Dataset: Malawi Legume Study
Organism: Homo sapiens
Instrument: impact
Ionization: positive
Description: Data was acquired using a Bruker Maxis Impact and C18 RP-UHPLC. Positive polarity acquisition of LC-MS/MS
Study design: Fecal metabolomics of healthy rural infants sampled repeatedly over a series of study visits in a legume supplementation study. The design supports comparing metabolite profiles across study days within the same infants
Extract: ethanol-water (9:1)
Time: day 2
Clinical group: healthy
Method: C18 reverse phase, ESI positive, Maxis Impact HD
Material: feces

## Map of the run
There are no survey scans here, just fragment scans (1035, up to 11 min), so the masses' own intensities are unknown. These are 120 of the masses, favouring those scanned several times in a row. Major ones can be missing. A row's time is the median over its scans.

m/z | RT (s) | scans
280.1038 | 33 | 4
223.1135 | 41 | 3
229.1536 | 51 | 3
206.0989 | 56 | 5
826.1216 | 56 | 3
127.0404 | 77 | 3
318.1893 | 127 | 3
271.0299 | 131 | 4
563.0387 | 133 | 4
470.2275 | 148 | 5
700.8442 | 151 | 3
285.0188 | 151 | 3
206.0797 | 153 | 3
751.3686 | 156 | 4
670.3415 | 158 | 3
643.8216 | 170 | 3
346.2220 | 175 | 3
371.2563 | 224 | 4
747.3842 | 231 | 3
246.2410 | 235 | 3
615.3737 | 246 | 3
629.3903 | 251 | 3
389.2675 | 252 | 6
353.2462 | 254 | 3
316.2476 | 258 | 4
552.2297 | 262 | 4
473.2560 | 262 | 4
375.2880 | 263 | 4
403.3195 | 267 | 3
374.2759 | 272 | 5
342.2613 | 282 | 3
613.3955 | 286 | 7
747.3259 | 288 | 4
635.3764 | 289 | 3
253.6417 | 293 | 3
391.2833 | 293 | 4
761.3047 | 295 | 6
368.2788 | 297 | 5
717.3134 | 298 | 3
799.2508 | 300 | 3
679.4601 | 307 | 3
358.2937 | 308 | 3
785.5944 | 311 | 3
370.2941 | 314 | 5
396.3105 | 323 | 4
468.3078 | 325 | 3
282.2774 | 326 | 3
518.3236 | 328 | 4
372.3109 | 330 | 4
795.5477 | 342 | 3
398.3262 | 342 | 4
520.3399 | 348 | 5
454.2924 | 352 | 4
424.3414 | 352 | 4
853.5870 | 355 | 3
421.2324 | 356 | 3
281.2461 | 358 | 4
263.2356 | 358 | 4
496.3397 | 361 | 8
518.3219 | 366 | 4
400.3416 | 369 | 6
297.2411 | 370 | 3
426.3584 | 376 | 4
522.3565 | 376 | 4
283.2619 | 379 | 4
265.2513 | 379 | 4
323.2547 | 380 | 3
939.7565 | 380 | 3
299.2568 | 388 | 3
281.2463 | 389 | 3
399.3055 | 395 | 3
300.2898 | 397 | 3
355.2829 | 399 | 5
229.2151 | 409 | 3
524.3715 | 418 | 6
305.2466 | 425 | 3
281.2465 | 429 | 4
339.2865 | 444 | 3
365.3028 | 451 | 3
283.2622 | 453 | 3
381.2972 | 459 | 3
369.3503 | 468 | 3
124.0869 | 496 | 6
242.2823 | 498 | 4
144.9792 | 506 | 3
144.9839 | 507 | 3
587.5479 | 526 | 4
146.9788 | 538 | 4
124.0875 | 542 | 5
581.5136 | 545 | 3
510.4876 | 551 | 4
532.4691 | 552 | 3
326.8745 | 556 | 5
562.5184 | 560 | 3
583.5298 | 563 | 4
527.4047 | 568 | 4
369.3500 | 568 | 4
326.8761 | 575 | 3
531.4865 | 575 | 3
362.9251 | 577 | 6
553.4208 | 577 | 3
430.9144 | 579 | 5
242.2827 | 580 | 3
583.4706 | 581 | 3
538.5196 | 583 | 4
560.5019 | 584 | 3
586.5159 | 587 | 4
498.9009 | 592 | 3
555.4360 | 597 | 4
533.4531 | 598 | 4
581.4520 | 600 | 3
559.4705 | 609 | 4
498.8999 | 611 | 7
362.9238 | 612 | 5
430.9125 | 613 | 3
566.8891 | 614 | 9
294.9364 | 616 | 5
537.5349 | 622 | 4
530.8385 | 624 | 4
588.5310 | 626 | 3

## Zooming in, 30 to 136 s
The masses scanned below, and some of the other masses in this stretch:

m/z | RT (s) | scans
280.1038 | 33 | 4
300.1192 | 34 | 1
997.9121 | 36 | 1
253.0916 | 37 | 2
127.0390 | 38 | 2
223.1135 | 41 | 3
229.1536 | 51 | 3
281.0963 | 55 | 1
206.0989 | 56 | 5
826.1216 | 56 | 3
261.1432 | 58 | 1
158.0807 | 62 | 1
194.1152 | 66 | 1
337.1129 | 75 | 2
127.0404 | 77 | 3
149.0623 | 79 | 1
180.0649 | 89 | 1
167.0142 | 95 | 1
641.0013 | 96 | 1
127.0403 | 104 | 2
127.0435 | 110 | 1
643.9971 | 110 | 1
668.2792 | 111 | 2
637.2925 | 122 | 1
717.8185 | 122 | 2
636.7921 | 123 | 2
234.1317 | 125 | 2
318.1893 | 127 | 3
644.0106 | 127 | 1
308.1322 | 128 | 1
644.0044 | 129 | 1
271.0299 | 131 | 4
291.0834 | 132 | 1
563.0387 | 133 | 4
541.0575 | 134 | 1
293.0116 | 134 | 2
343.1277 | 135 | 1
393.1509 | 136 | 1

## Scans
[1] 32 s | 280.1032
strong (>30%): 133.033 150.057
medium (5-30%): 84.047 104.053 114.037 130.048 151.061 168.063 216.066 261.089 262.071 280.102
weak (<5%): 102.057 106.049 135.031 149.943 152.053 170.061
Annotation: Formula candidates: C11H22NO3S2+ 0.27. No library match.

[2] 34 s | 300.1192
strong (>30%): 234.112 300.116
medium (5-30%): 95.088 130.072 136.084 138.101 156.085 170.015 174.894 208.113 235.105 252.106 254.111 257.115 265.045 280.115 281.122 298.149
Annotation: Tentative composition C12H18N3O6+. A better scan would help confirm this.

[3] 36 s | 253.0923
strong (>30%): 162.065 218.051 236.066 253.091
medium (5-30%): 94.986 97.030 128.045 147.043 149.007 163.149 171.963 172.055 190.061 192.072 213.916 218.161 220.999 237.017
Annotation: Tentative composition C10H13N4O4+.

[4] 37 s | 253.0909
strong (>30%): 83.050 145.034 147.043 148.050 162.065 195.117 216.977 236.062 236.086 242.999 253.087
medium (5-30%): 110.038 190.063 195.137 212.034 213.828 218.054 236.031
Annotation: Losses from the precursor: H2O + NH3 to 218.054. No formula scored well. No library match.

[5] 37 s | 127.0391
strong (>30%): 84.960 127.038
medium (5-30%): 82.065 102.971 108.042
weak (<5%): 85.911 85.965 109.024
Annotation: Tentative composition C6H7O3+. A better scan would help confirm this.

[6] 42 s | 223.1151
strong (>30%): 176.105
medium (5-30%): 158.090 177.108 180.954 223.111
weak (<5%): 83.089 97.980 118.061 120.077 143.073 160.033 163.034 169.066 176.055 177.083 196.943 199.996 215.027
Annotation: Formula candidates: C9H19O6+ 0.14. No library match.

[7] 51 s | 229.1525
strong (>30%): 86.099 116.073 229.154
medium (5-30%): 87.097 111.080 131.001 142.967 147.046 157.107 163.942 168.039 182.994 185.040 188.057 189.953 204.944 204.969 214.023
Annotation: Composition C11H21N2O3+; not identified further. A better scan would help confirm this. Some main peaks are unassigned, so the spectrum may be mixed.

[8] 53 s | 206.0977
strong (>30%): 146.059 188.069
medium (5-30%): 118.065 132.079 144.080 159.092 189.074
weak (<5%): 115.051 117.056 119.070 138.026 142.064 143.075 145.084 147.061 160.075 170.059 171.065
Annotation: Tentative composition C15H12N+. May be an in-source fragment. Some main peaks are unassigned, so the spectrum may be mixed.

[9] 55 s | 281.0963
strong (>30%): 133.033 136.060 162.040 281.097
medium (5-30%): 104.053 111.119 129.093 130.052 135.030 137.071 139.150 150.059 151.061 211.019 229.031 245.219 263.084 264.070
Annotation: Likely formula C10H12N6O4 ([M+H]+, ion C10H13N6O4+). A better scan would help confirm this.
Peaks:
  135.030 C5H3N4O+
  137.071 C7H9N2O+
  151.061 C6H7N4O+
  162.040 C6H4N5O+
  264.070 C10H10N5O4+ (loss of NH3)
  281.097 precursor

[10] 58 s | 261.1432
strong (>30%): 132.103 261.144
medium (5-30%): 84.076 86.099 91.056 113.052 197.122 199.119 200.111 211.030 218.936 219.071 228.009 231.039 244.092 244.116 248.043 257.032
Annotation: Likely formula C11H20N2O5 ([M+H]+, ion C11H21N2O5+).
Peaks:
  132.103 C6H14NO2+
  244.116 C11H18NO5+ (loss of NH3)
  261.144 precursor
Structure candidates for C11H20N2O5 [M+H]+, most likely first:
  gamma-Glutamylleucine, CC(C)CC(NC(=O)CCC(N)C(=O)O)C(=O)O (0.15)
  gamma-Glu-Ile, CCC(C)C(NC(=O)CCC(N)C(=O)O)C(=O)O (0.07)
  2-[[(4S)-4-amino-4-carboxybutanoyl]amino]hexanoic acid, CCCCC(NC(=O)CCC(N)C(=O)O)C(=O)O (0.03)
  none of these (0.75)

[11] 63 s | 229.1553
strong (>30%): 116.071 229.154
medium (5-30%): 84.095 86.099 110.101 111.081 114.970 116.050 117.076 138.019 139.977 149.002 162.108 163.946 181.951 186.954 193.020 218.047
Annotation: Composition C11H21N2O3+; not identified further. A better scan would help confirm this.

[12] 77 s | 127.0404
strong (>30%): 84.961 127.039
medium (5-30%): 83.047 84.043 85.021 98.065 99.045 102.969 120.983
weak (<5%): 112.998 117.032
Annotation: Likely inorganic or metal-containing ion. A better scan would help confirm this.

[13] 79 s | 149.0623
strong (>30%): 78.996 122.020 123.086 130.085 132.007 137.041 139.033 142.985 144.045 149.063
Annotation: Tentative composition C6H13O2S+. A better scan would help confirm this. Some main peaks are unassigned, so the spectrum may be mixed.

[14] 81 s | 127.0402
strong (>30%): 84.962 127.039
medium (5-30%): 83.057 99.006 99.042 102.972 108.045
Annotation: Likely inorganic or metal-containing ion. A better scan would help confirm this.

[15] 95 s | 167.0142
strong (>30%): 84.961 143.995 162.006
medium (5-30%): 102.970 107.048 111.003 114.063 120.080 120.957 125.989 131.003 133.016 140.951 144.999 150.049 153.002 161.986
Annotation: Likely manganese adduct ion: MnC6H10NO+.

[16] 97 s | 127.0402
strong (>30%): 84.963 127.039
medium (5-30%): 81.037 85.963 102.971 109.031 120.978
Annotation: Likely inorganic or metal-containing ion. A better scan would help confirm this.

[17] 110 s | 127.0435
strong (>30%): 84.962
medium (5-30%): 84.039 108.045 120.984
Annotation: Likely inorganic or metal-containing ion.

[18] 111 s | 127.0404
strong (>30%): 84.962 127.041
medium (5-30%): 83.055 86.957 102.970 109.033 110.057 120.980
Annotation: Likely inorganic or metal-containing ion. A better scan would help confirm this.

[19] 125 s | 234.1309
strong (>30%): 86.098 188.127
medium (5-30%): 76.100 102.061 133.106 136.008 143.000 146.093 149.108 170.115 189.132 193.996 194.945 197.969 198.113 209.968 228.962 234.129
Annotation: Tentative composition C10H20NO5+.

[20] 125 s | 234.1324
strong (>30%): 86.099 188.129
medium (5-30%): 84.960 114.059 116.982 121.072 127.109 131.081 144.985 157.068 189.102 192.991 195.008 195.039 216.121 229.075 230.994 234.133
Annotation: Likely formula C10H19NO5 ([M+H]+, ion C10H20NO5+).
Peaks:
  116.982 C3HO5+
  188.129 C9H18NO3+ (loss of CH2O2)
  216.121 C10H18NO4+ (loss of H2O)
  234.133 precursor

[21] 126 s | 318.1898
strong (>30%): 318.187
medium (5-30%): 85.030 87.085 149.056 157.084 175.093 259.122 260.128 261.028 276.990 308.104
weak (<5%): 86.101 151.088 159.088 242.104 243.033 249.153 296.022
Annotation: Composition C15H28NO6+; not identified further. A better scan would help confirm this.

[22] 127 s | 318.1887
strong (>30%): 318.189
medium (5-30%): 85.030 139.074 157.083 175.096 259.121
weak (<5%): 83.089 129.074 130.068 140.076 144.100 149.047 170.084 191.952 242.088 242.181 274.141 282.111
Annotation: Tentative composition C15H28NO6+.

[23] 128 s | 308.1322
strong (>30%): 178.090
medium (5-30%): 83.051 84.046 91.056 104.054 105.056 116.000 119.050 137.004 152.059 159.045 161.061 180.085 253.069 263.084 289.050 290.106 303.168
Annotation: Formula candidates: C16H22NO3S+ 0.18. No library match.

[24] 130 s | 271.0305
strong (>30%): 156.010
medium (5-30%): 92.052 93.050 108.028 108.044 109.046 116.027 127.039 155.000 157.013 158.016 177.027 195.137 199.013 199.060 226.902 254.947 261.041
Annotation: No formula scored well. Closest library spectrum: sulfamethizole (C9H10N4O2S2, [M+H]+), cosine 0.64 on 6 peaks; too weak to name it.

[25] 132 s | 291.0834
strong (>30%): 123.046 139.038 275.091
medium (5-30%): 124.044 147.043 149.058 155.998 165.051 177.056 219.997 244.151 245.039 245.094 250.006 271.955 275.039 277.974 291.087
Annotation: Likely formula C15H14O6 ([M+H]+, ion C15H15O6+).

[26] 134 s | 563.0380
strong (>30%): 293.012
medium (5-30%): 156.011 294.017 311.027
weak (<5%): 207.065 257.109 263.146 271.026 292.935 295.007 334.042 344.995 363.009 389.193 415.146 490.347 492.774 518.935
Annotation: Formula candidates: C13H25O20P2+ 0.08. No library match.

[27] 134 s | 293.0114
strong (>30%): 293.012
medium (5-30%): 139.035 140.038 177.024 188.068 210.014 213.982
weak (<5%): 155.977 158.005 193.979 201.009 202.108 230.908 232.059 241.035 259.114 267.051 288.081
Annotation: Tentative composition C9H10N4NaO2S2+. A better scan would help confirm this.

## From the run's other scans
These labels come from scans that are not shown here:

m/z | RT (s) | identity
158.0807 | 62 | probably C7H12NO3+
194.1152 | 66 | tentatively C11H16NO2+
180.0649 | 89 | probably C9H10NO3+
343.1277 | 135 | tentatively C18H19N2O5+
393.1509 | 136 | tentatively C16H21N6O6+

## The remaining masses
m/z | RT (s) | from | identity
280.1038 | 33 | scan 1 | unassigned
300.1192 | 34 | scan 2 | tentatively C12H18N3O6+
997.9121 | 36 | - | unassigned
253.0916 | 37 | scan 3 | tentatively C10H13N4O4+
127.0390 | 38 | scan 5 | tentatively C6H7O3+
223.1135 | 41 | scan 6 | unassigned
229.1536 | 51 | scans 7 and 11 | probably C11H21N2O3+ (the spectrum may be mixed)
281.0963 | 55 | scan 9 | probably C10H12N6O4 [M+H]+
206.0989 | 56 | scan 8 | tentatively C15H12N+ (the spectrum may be mixed)
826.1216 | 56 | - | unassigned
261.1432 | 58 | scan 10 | probably C11H20N2O5 [M+H]+
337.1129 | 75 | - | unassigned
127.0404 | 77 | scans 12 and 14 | probably an inorganic or metal-containing ion
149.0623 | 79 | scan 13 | tentatively C6H13O2S+ (the spectrum may be mixed)
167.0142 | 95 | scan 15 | probably a manganese adduct ion
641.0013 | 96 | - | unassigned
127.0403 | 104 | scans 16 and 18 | probably an inorganic or metal-containing ion
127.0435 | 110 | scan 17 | probably an inorganic or metal-containing ion
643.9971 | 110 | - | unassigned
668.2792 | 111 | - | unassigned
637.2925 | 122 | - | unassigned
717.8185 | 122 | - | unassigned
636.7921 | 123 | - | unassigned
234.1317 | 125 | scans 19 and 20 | probably C10H19NO5 [M+H]+
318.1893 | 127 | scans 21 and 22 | probably C15H28NO6+
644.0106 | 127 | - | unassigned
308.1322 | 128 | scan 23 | unassigned
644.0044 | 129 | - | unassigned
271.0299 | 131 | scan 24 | unassigned
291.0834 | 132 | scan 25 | probably C15H14O6 [M+H]+
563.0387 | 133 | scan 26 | unassigned
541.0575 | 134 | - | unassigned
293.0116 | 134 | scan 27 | tentatively C9H10N4NaO2S2+